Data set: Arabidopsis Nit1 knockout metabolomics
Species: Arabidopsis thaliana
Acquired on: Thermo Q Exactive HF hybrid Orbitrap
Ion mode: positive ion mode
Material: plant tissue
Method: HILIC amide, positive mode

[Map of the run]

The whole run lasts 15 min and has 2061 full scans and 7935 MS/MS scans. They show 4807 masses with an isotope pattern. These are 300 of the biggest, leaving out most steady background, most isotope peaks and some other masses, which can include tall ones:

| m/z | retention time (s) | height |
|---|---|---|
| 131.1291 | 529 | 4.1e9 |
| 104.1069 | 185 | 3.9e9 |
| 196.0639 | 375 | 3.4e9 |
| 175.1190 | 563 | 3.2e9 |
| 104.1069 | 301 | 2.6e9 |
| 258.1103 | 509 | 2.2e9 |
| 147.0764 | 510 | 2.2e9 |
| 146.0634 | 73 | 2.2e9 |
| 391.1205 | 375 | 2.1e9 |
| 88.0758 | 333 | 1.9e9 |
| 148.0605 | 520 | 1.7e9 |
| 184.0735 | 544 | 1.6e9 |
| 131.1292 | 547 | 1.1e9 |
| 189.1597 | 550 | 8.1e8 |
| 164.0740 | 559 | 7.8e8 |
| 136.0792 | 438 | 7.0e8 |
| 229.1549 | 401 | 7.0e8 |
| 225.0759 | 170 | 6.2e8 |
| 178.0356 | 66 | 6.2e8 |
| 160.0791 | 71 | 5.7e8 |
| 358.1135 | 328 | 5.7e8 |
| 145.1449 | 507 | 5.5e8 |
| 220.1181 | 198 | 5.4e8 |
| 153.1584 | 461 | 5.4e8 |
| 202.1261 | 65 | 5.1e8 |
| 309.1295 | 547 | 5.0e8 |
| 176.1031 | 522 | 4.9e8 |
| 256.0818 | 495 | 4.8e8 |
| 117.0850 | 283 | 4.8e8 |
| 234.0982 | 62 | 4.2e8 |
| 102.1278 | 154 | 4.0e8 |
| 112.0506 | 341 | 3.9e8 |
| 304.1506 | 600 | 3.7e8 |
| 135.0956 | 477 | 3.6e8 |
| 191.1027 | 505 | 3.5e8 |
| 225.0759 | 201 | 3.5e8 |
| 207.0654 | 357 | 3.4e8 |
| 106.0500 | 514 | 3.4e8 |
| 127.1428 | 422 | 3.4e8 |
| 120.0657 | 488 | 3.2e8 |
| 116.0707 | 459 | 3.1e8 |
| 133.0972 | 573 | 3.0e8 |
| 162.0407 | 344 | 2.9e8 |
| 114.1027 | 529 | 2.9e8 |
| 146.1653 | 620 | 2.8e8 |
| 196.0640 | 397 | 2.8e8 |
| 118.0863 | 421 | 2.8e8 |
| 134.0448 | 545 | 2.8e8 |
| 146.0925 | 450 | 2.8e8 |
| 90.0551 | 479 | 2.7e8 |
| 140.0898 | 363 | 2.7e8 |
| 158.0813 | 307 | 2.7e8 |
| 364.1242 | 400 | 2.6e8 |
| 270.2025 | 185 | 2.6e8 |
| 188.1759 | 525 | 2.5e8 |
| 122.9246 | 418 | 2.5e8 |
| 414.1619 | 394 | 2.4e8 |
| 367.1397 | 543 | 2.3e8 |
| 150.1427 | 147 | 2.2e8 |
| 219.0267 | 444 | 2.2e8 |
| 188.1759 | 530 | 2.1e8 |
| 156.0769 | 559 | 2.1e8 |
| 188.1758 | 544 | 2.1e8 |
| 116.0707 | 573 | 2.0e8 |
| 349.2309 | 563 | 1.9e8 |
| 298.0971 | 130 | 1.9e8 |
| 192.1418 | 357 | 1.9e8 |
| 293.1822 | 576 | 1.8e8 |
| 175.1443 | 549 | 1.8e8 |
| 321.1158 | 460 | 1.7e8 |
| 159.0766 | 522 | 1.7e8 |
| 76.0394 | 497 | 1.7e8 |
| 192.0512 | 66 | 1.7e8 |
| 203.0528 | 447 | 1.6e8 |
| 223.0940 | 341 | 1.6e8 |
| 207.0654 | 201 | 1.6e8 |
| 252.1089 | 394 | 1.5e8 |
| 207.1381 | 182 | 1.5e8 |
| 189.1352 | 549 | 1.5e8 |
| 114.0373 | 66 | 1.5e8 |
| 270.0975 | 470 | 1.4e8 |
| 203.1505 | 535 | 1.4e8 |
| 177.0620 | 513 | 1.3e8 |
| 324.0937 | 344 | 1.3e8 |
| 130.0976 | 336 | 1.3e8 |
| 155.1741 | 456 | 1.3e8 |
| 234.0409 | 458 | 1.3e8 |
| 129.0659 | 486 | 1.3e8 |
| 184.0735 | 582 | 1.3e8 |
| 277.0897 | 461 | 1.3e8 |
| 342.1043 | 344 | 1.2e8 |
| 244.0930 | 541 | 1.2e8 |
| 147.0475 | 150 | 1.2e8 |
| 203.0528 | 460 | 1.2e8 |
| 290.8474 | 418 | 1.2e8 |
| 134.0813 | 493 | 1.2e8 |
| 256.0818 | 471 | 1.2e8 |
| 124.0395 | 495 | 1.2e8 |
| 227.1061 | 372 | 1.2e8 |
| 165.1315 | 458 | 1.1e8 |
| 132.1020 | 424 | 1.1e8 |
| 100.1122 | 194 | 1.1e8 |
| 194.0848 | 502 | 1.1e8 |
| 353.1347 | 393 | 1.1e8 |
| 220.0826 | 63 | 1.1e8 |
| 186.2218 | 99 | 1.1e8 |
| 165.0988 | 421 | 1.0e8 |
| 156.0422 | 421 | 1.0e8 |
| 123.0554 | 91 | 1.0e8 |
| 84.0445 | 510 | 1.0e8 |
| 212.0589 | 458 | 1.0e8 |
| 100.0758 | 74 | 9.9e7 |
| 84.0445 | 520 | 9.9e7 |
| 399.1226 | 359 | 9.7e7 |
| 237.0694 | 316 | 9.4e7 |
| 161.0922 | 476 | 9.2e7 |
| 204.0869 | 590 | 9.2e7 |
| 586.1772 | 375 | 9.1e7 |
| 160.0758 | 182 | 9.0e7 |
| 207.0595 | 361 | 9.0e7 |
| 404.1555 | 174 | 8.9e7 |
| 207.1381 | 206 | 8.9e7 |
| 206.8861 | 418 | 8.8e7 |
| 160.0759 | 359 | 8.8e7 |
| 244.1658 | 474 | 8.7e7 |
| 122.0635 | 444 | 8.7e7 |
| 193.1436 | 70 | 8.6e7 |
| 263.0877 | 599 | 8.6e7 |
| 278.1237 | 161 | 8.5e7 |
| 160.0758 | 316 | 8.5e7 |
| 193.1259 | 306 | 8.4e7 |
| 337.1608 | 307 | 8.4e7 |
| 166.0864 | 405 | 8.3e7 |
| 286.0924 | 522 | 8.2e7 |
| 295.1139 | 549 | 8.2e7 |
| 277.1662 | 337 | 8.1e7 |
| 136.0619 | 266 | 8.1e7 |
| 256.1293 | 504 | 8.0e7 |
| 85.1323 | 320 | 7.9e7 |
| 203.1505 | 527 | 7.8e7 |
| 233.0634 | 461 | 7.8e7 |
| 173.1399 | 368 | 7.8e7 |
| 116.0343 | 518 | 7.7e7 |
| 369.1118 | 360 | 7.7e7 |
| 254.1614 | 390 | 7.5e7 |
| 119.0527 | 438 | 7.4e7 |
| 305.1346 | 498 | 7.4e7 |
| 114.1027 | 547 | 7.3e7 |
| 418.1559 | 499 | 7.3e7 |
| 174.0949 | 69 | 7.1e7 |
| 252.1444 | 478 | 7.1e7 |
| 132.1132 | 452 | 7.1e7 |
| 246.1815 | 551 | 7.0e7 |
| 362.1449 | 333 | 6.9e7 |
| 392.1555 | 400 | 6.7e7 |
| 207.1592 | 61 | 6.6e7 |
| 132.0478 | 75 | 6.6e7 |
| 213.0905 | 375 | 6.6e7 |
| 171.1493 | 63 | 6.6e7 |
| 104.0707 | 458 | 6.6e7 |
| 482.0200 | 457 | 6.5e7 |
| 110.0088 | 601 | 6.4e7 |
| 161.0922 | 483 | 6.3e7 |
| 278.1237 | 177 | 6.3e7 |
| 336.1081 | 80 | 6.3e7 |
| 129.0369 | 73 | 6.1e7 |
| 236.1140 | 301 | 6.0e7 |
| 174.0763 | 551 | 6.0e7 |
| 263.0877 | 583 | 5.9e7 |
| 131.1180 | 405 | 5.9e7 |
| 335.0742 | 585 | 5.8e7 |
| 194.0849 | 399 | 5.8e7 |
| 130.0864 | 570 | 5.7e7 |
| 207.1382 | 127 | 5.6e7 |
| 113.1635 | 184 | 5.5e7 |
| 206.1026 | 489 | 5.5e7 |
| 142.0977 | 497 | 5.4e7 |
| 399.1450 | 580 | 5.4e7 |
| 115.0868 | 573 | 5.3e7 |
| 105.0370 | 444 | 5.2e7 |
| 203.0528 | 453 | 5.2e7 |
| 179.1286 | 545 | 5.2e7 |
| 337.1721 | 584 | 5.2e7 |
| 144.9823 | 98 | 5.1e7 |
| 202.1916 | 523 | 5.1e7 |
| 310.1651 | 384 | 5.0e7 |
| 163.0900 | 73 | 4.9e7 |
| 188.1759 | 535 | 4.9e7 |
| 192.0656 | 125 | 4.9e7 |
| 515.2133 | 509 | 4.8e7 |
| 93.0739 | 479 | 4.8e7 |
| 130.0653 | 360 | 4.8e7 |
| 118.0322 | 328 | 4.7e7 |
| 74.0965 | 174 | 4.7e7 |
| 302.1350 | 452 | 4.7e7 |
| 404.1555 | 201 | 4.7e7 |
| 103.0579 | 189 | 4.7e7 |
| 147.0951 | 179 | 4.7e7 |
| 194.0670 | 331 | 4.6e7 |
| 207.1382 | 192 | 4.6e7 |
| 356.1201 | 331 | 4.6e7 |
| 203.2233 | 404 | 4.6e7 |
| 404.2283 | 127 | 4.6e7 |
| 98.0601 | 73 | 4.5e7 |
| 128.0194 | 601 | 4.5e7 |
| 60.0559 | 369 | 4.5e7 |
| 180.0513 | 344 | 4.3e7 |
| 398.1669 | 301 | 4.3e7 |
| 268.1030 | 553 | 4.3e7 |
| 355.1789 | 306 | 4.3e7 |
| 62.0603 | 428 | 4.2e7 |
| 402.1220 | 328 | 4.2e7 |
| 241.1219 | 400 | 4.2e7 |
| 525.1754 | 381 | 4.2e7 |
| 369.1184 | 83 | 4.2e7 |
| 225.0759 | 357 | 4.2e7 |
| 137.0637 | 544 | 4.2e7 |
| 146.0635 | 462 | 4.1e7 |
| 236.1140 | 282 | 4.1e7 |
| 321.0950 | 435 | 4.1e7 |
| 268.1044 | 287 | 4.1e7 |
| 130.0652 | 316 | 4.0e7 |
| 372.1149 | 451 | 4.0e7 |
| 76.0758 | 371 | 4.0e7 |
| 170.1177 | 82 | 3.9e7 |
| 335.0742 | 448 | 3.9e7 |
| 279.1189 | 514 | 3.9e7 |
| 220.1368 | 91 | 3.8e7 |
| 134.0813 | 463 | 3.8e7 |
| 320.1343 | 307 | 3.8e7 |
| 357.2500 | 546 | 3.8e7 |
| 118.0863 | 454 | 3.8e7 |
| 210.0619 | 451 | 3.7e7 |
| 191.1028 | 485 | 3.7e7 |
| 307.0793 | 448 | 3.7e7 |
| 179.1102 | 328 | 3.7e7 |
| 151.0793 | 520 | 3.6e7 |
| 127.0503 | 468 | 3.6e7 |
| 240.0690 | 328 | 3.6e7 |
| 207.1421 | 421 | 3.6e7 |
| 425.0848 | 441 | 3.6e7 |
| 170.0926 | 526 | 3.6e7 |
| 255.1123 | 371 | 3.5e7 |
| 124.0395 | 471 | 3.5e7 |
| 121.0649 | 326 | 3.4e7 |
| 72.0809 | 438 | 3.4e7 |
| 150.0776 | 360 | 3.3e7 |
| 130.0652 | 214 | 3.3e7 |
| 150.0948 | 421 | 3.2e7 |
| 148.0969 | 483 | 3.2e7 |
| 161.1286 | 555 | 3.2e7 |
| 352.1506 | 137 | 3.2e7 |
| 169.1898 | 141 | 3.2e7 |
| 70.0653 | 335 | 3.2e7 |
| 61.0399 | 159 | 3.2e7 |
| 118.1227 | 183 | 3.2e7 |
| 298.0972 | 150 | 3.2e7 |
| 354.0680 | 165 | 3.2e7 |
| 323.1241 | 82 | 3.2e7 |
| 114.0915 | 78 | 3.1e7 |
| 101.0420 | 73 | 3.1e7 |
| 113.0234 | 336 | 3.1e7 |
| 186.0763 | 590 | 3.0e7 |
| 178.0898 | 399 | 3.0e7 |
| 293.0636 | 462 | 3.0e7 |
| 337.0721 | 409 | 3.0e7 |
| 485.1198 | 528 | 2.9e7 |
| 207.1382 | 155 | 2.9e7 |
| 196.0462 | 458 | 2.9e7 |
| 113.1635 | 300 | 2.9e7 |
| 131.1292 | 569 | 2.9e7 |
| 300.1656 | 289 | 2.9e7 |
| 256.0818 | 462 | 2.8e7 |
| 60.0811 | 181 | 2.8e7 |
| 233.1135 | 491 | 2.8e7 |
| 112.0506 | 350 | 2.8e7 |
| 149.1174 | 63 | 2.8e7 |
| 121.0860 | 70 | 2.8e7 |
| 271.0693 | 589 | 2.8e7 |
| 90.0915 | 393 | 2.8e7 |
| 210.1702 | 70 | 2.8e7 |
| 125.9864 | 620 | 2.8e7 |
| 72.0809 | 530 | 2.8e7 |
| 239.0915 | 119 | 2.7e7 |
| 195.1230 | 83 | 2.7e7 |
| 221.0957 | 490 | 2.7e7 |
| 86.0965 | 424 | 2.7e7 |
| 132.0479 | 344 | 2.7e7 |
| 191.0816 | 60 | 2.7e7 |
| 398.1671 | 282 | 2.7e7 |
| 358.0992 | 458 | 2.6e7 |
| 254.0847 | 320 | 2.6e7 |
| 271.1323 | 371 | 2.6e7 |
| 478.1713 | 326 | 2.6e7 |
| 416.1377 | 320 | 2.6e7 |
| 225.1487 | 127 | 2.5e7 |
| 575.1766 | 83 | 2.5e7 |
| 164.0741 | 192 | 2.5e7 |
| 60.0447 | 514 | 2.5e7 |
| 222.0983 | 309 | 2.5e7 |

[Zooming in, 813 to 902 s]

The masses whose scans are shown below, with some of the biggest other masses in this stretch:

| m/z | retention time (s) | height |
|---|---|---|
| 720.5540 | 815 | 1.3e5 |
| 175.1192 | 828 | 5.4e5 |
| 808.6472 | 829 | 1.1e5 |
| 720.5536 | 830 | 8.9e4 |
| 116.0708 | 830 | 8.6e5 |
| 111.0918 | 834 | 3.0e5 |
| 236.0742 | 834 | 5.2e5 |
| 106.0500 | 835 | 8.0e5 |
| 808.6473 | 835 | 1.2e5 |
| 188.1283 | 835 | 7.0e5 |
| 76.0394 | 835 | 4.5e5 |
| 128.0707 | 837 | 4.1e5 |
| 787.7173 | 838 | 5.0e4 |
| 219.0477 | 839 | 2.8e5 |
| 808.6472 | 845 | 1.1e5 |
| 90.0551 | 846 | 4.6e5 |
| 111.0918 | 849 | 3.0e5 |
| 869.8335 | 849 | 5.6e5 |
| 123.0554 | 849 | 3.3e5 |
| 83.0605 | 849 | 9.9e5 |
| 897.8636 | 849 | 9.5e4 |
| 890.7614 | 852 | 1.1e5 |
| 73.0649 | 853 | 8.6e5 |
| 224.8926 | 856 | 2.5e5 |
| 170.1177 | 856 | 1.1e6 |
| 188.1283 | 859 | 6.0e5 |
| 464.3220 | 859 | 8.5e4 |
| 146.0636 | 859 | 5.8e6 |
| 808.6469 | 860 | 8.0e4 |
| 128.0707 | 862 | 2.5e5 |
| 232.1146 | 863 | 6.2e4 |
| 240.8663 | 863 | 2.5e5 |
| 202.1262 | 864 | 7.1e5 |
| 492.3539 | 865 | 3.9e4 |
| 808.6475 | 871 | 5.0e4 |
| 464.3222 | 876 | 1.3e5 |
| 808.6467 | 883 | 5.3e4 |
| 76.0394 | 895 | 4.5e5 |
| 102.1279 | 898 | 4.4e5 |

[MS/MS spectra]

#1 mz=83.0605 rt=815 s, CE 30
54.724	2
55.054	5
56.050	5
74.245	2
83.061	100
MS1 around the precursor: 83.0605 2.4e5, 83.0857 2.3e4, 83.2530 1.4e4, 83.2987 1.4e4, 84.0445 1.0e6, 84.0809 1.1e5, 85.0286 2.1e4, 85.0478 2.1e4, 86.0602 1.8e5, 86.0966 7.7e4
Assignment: C4H7N2+; most likely C4H6N2 as [M+H]+. No structure assigned.

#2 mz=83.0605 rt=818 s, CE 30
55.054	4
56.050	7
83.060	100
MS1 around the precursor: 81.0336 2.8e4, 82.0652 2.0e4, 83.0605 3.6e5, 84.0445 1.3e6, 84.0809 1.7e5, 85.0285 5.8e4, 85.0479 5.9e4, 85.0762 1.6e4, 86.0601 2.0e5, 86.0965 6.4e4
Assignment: C4H7N2+; most likely C4H6N2 as [M+H]+. No structure assigned.
Structure candidates for C4H6N2 [M+H]+, most likely first:
Fomepizole, Cc1cn[nH]c1 0.10
4-methylimidazole, Cc1cnc[nH]1 0.05
N-methylpyrazole, Cn1cccn1 0.04
5-methyl-1H-pyrazole, Cc1ccn[nH]1 0.03
1-Methylimidazole, Cn1ccnc1 0.03
none of these 0.75
Peak formulas, by exact mass:
56.050 C3H6N+
83.060 C4H7N2+ precursor

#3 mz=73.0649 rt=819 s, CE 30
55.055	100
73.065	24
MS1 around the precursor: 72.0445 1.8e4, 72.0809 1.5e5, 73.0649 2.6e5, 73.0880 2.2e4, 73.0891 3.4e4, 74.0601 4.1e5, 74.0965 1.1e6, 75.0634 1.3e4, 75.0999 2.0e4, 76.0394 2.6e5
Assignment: The ion is C4H9O+. A better scan would help confirm this.
Structure candidates for C4H8O [M+H]+, most likely first:
2-methylpropanal, CC(C)C=O 0.13
Butanone, CCC(C)=O 0.07
Butanal, CCCC=O 0.03
none of these 0.77
Peak formulas, by exact mass:
55.055 C4H7+
73.065 C4H9O+ precursor

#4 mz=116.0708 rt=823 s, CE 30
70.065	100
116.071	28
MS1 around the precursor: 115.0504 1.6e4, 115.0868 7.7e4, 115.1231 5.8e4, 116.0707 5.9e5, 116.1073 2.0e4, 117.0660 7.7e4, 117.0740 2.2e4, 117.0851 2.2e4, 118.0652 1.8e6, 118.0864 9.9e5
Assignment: C5H10NO2+; most likely C5H9NO2 as [M+H]+. No structure assigned. A better scan would help confirm this.
Structure candidates for C5H9NO2 [M+H]+, most likely first:
Proline, O=C(O)C1CCCN1 0.32
none of these 0.68
Peak formulas, by exact mass:
70.065 C4H8N+
116.071 C5H10NO2+ precursor

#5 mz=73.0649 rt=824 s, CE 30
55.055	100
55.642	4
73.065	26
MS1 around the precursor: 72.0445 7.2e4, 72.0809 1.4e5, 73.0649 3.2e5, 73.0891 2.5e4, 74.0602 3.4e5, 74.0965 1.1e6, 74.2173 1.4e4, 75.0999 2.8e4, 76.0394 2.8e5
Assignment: C4H9O+; most likely C4H8O as [M+H]+. No structure assigned.
Structure candidates for C4H8O [M+H]+, most likely first:
Butanone, CCC(C)=O 0.47
2-methylpropanal, CC(C)C=O 0.11
none of these 0.42
Peak formulas, by exact mass:
55.055 C4H7+
73.065 C4H9O+ precursor

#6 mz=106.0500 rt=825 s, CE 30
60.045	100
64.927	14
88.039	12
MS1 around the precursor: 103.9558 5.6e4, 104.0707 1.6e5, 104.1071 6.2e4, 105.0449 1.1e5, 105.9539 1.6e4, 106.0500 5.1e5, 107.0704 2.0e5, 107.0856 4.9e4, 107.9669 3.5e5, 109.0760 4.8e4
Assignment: Tentatively SERINE, NC(CO)C(=O)O (C3H7NO3, [M+H]+).
Structure candidates for C3H7NO3 [M+H]+, most likely first:
SERINE, NC(CO)C(=O)O 0.62
none of these 0.38
Peak formulas, by exact mass:
60.045 C2H6NO+
88.039 C3H6NO2+

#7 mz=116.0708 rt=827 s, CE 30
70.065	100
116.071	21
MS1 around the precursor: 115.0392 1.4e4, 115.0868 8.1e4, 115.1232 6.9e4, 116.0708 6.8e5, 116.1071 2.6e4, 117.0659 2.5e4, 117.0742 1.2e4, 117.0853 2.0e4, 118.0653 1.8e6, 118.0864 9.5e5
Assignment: C5H10NO2+; most likely C5H9NO2 as [M+H]+. No structure assigned. A better scan would help confirm this.
Structure candidates for C5H9NO2 [M+H]+, most likely first:
Proline, O=C(O)C1CCCN1 0.32
none of these 0.68
Peak formulas, by exact mass:
70.065 C4H8N+
116.071 C5H10NO2+ precursor

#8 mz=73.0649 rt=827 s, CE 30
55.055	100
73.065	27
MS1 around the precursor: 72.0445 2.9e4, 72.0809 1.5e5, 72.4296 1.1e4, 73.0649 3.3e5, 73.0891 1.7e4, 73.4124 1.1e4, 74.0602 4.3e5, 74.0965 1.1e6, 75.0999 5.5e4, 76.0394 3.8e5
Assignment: The ion is C4H9O+. A better scan would help confirm this.
Structure candidates for C4H8O [M+H]+, most likely first:
2-methylpropanal, CC(C)C=O 0.13
Butanone, CCC(C)=O 0.07
Butanal, CCCC=O 0.03
none of these 0.77
Peak formulas, by exact mass:
55.055 C4H7+
73.065 C4H9O+ precursor

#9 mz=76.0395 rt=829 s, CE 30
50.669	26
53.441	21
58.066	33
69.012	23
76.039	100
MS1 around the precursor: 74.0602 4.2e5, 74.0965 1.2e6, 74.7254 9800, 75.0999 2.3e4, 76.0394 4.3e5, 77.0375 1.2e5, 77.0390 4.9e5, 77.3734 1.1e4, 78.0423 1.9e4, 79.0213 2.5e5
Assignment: The ion is C2H6NO2+. A better scan would help confirm this. Some main peaks are unassigned, so the spectrum may be mixed.

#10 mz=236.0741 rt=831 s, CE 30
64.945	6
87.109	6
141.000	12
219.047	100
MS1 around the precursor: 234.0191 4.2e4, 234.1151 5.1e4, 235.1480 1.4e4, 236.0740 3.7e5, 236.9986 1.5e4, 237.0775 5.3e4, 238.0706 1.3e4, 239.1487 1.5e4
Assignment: The ion is C12H14NO2S+.
Peak formulas, by exact mass:
141.000 C6H5O2S+
219.047 C12H11O2S+

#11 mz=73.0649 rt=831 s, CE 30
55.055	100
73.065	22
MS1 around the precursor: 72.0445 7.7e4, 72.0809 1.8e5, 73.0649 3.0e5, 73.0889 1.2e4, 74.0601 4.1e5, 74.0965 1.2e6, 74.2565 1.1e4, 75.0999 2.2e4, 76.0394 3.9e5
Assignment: C4H9O+; most likely C4H8O as [M+H]+. No structure assigned.
Structure candidates for C4H8O [M+H]+, most likely first:
2-methylpropanal, CC(C)C=O 0.34
Butanone, CCC(C)=O 0.11
Butanal, CCCC=O 0.05
none of these 0.50
Peak formulas, by exact mass:
55.055 C4H7+
73.065 C4H9O+ precursor

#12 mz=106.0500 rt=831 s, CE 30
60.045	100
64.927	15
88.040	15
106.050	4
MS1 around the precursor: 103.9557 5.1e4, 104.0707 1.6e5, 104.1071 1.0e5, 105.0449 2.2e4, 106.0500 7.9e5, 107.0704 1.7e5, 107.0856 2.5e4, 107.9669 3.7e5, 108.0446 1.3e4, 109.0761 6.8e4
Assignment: The ion is C3H8NO3+. Likely class: Carboxylic acids and derivatives.
Peak formulas, by exact mass:
60.045 C2H6NO+
88.040 C3H6NO2+
106.050 C3H8NO3+ precursor

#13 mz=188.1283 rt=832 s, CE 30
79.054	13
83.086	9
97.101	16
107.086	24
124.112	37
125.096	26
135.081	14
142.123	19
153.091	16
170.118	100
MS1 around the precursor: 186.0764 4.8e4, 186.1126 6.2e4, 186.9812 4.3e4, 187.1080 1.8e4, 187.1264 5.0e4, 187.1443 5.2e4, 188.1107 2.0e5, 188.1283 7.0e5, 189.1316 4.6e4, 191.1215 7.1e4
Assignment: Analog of Azelaic acid (O=C(O)CCCCCCCC(=O)O); mass difference -0.9840, +HN -O. (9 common, 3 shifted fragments) Likely C9H17NO3, observed as [M+H]+. The link is tentative.
Peak formulas, by exact mass:
79.054 C6H7+
83.086 C6H11+
97.101 C7H13+
107.086 C8H11+
124.112 C8H14N+
125.096 C8H13O+
135.081 C9H11O+
142.123 C8H16NO+
153.091 C9H13O2+
170.118 C9H16NO2+

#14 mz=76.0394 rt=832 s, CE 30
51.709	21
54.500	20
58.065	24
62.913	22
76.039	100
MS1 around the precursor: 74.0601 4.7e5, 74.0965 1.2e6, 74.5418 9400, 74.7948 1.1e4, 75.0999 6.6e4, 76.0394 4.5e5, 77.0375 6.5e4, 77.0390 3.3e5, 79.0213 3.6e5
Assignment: The ion is C2H6NO2+. A better scan would help confirm this.

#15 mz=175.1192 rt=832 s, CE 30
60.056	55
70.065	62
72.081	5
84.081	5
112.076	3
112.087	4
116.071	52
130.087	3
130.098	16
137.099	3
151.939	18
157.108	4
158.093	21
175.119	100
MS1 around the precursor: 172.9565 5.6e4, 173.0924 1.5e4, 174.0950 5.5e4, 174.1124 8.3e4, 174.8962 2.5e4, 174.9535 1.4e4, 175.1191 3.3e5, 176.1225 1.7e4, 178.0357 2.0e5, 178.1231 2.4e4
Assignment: Putatively Arginine (C6H14N4O2, [M+H]+): NC(N)=NCCCC(N)C(=O)O.
Peak formulas, by exact mass:
70.065 C4H8N+
72.081 C4H10N+
112.087 C5H10N3+
116.071 C5H10NO2+ (*CCCC(N)C(=O)O)
130.098 C5H12N3O+
157.108 C6H13N4O+
158.093 C6H12N3O2+
175.119 C6H15N4O2+ precursor

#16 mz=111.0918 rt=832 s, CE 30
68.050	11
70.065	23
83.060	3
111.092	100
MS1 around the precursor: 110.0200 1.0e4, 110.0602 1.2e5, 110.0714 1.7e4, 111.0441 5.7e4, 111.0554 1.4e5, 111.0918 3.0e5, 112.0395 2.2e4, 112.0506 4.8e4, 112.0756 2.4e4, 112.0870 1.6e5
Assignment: The ion is C6H11N2+.
Peak formulas, by exact mass:
68.050 C4H6N+
70.065 C4H8N+
83.060 C4H7N2+
111.092 C6H11N2+ precursor

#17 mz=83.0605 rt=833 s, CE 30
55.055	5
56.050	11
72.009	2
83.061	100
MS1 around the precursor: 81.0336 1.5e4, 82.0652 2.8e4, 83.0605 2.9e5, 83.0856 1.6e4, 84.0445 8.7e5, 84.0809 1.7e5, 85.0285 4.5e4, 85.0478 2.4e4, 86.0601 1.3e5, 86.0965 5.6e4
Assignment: C4H7N2+; most likely C4H6N2 as [M+H]+. No structure assigned.
Structure candidates for C4H6N2 [M+H]+, most likely first:
Fomepizole, Cc1cn[nH]c1 0.18
1-Methylimidazole, Cn1ccnc1 0.04
4-methylimidazole, Cc1cnc[nH]1 0.03
none of these 0.75
Peak formulas, by exact mass:
56.050 C3H6N+
83.061 C4H7N2+ precursor

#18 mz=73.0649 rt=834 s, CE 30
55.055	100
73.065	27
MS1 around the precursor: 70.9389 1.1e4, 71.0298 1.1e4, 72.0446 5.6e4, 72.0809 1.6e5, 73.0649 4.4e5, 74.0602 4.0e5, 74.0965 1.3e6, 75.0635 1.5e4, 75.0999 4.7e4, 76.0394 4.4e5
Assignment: C4H9O+; most likely C4H8O as [M+H]+. No structure assigned. Likely class: Organooxygen compounds.
Structure candidates for C4H8O [M+H]+, most likely first:
Butanone, CCC(C)=O 0.47
2-methylpropanal, CC(C)C=O 0.11
none of these 0.42
Peak formulas, by exact mass:
55.055 C4H7+
73.065 C4H9O+ precursor

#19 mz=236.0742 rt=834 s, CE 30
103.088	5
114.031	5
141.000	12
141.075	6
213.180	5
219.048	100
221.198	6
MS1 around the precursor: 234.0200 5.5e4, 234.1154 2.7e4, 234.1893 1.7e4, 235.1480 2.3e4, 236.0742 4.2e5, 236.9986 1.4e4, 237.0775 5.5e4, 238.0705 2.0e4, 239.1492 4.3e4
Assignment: Diphenylsulfone, O=S(=O)(c1ccccc1)c1ccccc1; C12H10O2S, [M+NH4]+. No standard was run.
Structure candidates for C12H10O2S [M+NH4]+, most likely first:
Diphenylsulfone, O=S(=O)(c1ccccc1)c1ccccc1 0.93
none of these 0.07
Peak formulas, by exact mass:
141.000 C6H5O2S+ (*S(=O)(=O)c1ccccc1)
219.048 C12H11O2S+

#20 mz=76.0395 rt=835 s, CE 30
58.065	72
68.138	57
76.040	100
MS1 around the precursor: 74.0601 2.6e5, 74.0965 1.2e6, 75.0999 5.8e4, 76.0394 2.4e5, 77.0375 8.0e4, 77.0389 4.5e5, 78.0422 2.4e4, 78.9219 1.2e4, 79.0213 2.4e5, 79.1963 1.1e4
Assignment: The ion is C2H6NO2+. A better scan would help confirm this. Some main peaks are unassigned, so the spectrum may be mixed.

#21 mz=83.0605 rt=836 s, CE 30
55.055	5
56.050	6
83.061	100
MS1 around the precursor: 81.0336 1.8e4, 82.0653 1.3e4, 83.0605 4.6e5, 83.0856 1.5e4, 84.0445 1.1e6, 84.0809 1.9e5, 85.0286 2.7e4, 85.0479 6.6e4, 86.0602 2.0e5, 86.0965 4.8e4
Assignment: C4H7N2+; most likely C4H6N2 as [M+H]+. No structure assigned.
Structure candidates for C4H6N2 [M+H]+, most likely first:
Fomepizole, Cc1cn[nH]c1 0.21
4-methylimidazole, Cc1cnc[nH]1 0.05
N-methylpyrazole, Cn1cccn1 0.04
5-methyl-1H-pyrazole, Cc1ccn[nH]1 0.03
1-Methylimidazole, Cn1ccnc1 0.03
none of these 0.64
Peak formulas, by exact mass:
56.050 C3H6N+
83.061 C4H7N2+ precursor

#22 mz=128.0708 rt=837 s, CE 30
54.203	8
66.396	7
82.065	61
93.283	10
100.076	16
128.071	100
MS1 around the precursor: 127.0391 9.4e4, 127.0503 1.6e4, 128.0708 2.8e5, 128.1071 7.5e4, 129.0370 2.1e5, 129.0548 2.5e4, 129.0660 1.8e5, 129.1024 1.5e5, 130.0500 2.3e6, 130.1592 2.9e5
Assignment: The ion is C6H10NO2+. A better scan would help confirm this.
Peak formulas, by exact mass:
82.065 C5H8N+
100.076 C5H10NO+
128.071 C6H10NO2+ precursor

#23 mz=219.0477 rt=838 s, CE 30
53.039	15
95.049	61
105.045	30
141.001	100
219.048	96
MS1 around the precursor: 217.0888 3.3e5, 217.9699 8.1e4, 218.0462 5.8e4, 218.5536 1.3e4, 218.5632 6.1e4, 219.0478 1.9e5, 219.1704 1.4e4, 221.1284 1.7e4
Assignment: Putatively Diphenylsulfone (C12H10O2S, [M+H]+): c1ccc(S(=O)(=O)c2ccccc2)cc1.
Peak formulas, by exact mass:
53.039 C4H5+
95.049 C6H7O+
141.001 C6H5O2S+ (*S(=O)(=O)c1ccccc1)
219.048 C12H11O2S+ precursor

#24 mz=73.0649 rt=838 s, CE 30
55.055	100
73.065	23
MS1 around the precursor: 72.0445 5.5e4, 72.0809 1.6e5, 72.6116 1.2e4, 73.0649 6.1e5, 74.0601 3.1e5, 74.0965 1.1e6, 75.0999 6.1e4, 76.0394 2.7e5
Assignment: C4H9O+; most likely C4H8O as [M+H]+. No structure assigned. Likely class: Organooxygen compounds.
Structure candidates for C4H8O [M+H]+, most likely first:
Butanone, CCC(C)=O 0.47
2-methylpropanal, CC(C)C=O 0.11
none of these 0.42
Peak formulas, by exact mass:
55.055 C4H7+
73.065 C4H9O+ precursor

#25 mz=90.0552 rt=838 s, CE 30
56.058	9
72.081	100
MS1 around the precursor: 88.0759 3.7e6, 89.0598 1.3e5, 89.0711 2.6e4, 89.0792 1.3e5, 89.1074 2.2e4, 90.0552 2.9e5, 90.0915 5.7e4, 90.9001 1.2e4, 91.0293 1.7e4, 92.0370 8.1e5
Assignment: The ion is C3H8NO2+. A better scan would help confirm this. Some main peaks are unassigned, so the spectrum may be mixed.

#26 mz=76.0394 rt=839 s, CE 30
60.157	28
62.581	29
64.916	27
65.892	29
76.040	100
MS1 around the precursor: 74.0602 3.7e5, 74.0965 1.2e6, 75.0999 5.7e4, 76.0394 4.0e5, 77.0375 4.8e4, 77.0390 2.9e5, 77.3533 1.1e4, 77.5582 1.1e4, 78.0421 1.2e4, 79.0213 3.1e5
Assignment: The ion is C2H6NO2+. A better scan would help confirm this. Some main peaks are unassigned, so the spectrum may be mixed.

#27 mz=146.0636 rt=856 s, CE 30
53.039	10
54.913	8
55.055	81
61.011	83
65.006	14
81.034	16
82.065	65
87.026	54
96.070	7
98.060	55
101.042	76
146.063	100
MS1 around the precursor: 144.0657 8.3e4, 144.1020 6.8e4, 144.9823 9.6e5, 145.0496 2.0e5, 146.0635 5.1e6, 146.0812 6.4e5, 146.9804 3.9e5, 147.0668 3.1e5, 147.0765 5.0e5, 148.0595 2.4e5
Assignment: The ion is C6H12NOS+.
Peak formulas, by exact mass:
53.039 C4H5+
55.055 C4H7+
61.011 C2H5S+
65.006 CH5OS+
81.034 C5H5O+
82.065 C5H8N+
87.026 C4H7S+
98.060 C5H8NO+
101.042 C5H9S+
146.063 C6H12NOS+ precursor

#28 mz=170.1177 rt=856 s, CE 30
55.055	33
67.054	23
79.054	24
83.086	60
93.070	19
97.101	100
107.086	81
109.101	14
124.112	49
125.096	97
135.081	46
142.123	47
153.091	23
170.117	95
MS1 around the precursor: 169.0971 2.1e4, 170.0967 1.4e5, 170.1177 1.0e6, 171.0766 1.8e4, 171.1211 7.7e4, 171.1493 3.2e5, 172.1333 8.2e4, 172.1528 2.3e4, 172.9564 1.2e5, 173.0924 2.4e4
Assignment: The ion is C9H16NO2+.
Peak formulas, by exact mass:
55.055 C4H7+
67.054 C5H7+
79.054 C6H7+
83.086 C6H11+
93.070 C7H9+
97.101 C7H13+
107.086 C8H11+
109.101 C8H13+
124.112 C8H14N+
125.096 C8H13O+
135.081 C9H11O+
142.123 C8H16NO+
153.091 C9H13O2+
170.117 C9H16NO2+ precursor

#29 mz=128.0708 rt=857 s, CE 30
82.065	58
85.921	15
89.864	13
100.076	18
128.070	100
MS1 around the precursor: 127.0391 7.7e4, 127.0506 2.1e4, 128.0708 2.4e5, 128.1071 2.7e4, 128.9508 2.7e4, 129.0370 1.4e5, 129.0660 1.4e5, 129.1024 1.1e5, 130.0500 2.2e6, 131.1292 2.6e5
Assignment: The ion is C6H10NO2+. Likely class: Carboxylic acids and derivatives.
Peak formulas, by exact mass:
82.065 C5H8N+
100.076 C5H10NO+
128.070 C6H10NO2+ precursor

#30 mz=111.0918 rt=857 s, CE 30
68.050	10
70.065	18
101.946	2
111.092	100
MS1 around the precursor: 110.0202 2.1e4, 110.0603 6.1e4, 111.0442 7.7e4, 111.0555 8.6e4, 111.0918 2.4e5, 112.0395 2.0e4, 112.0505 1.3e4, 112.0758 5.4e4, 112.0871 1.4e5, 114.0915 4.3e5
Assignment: The ion is C6H11N2+.
Peak formulas, by exact mass:
68.050 C4H6N+
70.065 C4H8N+
111.092 C6H11N2+ precursor

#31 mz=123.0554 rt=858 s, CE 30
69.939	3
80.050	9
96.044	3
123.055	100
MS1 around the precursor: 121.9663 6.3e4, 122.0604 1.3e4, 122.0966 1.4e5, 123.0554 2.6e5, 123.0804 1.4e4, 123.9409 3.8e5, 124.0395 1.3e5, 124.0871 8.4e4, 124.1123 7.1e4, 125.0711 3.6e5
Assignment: C6H7N2O+; most likely C6H6N2O as [M+H]+. No structure assigned.
Structure candidates for C6H6N2O [M+H]+, most likely first:
Nicotinamide, NC(=O)c1cccnc1 0.48
Isonicotinamide, NC(=O)c1ccncc1 0.18
none of these 0.34
Peak formulas, by exact mass:
80.050 C5H6N+
96.044 C5H6NO+
123.055 C6H7N2O+ precursor

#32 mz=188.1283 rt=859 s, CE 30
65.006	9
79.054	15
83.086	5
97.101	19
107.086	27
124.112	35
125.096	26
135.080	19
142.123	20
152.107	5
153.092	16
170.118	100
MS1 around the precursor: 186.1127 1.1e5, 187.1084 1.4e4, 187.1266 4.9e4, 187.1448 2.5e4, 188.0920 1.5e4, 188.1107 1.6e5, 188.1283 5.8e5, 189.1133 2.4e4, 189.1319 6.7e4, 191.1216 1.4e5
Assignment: Level 3: related to the [M+H]+ ion of Azelaic acid, O=C(O)CCCCCCCC(=O)O, with +HN -O (-0.9840 Da). 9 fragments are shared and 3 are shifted. Likely C9H17NO3, observed as [M+H]+. The link is tentative.
Peak formulas, by exact mass:
79.054 C6H7+
83.086 C6H11+
97.101 C7H13+
107.086 C8H11+
124.112 C8H14N+
125.096 C8H13O+
135.080 C9H11O+
142.123 C8H16NO+
152.107 C9H14NO+
153.092 C9H13O2+
170.118 C9H16NO2+

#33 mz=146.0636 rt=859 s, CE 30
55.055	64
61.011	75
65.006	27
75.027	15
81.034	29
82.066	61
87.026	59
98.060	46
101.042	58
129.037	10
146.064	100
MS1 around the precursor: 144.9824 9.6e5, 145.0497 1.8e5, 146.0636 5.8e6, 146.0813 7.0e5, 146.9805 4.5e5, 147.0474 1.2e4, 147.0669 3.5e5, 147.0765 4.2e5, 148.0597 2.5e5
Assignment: The ion is C6H12NOS+.
Peak formulas, by exact mass:
55.055 C4H7+
61.011 C2H5S+
65.006 CH5OS+
75.027 C3H7S+
81.034 C5H5O+
82.066 C5H8N+
87.026 C4H7S+
98.060 C5H8NO+
101.042 C5H9S+
129.037 C6H9OS+
146.064 C6H12NOS+ precursor

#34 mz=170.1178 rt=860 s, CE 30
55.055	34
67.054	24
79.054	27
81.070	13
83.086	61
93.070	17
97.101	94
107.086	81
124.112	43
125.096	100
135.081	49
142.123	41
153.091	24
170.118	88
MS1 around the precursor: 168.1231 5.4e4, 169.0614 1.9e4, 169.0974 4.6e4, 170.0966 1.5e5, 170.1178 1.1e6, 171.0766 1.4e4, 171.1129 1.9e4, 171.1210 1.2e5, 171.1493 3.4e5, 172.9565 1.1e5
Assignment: The ion is C9H16NO2+.
Peak formulas, by exact mass:
55.055 C4H7+
67.054 C5H7+
79.054 C6H7+
81.070 C6H9+
83.086 C6H11+
93.070 C7H9+
97.101 C7H13+
107.086 C8H11+
124.112 C8H14N+
125.096 C8H13O+
135.081 C9H11O+
142.123 C8H16NO+
153.091 C9H13O2+
170.118 C9H16NO2+ precursor

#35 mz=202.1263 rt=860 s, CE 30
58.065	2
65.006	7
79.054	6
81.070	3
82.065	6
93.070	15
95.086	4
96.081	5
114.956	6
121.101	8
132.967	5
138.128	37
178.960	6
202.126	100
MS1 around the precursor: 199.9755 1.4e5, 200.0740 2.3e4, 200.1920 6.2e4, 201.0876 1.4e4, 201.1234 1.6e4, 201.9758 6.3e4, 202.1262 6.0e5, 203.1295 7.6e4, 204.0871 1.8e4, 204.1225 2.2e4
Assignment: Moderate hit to 9-methanesulfinylnonanenitrile, CS(=O)CCCCCCCCC#N; C10H19NOS as [M+H]+. The formula is firmer than the structure.
Peak formulas, by exact mass:
79.054 C6H7+
81.070 C6H9+
82.065 C5H8N+
93.070 C7H9+
95.086 C7H11+
96.081 C6H10N+
121.101 C9H13+
138.128 C9H16N+
202.126 C10H20NOS+ precursor

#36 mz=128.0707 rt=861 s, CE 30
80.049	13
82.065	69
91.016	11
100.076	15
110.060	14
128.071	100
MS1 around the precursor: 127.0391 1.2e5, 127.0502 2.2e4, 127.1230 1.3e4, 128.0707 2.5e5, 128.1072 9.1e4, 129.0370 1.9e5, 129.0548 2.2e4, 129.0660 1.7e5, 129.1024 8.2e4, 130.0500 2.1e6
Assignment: C6H10NO2+; most likely C6H9NO2 as [M+H]+. No structure assigned.
Peak formulas, by exact mass:
80.049 C5H6N+
82.065 C5H8N+
100.076 C5H10NO+
110.060 C6H8NO+
128.071 C6H10NO2+ precursor

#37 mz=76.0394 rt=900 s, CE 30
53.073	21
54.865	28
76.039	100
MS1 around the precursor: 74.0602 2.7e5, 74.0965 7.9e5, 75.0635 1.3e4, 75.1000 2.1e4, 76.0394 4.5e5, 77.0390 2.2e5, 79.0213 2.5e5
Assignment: The ion is C2H6NO2+. A better scan would help confirm this.

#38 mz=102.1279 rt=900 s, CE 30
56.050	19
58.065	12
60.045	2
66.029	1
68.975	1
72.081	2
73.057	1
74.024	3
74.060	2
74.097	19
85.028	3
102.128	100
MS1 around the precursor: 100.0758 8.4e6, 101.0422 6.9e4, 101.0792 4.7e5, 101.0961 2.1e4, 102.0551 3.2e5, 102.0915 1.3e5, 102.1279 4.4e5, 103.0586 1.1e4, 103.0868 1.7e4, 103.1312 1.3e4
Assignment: C6H16N+; most likely C6H15N as [M+H]+. No structure assigned. Likely class: Organonitrogen compounds. The spectrum may be mixed.
Structure candidates for C6H15N [M+H]+, most likely first:
Triethylamine, CCN(CC)CC 0.40
none of these 0.60
Peak formulas, by exact mass:
58.065 C3H8N+
72.081 C4H10N+
74.097 C4H12N+
102.128 C6H16N+ precursor

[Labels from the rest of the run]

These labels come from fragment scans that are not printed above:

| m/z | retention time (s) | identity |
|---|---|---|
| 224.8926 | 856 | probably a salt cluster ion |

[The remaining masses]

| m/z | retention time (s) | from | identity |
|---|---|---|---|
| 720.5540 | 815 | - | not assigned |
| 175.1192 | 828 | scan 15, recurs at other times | putatively Arginine, C6H14N4O2 [M+H]+ (perhaps background, or a peak's tail) |
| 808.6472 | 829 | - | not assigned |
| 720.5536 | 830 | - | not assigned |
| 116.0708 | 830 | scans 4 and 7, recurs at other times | probably C5H9NO2 [M+H]+ (perhaps background, or a peak's tail) |
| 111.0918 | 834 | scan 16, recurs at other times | C6H11N2+ (perhaps background, or a peak's tail) |
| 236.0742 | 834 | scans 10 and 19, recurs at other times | Diphenylsulfone, C12H10O2S [M+NH4]+, usually a lab contaminant (perhaps background, or a peak's tail) |
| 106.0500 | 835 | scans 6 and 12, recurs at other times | tentatively SERINE, C3H7NO3 [M+H]+ (perhaps background, or a peak's tail) |
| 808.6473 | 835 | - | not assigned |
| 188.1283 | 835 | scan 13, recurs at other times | probably C9H17NO3 [M+H]+ (perhaps background, or a peak's tail) |
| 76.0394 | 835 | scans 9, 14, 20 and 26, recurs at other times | probably C2H6NO2+ (the spectrum may be mixed) (perhaps background, or a peak's tail) |
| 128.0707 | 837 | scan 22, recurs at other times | probably C6H10NO2+ (perhaps background, or a peak's tail) |
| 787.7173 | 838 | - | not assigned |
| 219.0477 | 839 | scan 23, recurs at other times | putatively Diphenylsulfone, C12H10O2S [M+H]+, usually a lab contaminant (perhaps background, or a peak's tail) |
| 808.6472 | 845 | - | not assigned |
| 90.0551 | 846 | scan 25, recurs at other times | probably C3H8NO2+ (the spectrum may be mixed) (perhaps background, or a peak's tail) |
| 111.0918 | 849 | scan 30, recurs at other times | C6H11N2+ (perhaps background, or a peak's tail) |
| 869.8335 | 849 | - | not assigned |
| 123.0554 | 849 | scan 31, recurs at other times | probably C6H6N2O [M+H]+ (perhaps background, or a peak's tail) |
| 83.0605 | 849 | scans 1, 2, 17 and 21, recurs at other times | probably C4H6N2 [M+H]+ (perhaps background, or a peak's tail) |
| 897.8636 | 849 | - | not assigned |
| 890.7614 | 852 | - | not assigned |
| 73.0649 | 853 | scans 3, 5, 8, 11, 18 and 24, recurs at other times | probably C4H8O [M+H]+ (perhaps background, or a peak's tail) |
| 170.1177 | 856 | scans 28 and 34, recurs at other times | C9H16NO2+ (perhaps background, or a peak's tail) |
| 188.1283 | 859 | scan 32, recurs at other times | probably C9H17NO3 [M+H]+ (perhaps background, or a peak's tail) |
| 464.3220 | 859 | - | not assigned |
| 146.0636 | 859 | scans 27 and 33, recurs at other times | C6H12NOS+ (perhaps background, or a peak's tail) |
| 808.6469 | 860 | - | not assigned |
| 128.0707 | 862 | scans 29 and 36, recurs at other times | probably C6H9NO2 [M+H]+ (perhaps background, or a peak's tail) |
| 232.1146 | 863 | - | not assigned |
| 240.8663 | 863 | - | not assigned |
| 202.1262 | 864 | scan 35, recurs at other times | tentatively 9-methanesulfinylnonanenitrile or an isomer, C10H19NOS [M+H]+ (perhaps background, or a peak's tail) |
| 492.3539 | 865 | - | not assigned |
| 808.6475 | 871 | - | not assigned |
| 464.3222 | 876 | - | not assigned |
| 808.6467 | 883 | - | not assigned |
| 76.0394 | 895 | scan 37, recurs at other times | probably C2H6NO2+ (perhaps background, or a peak's tail) |
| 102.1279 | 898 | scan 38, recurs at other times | probably C6H15N [M+H]+ (the spectrum may be mixed) (perhaps background, or a peak's tail) |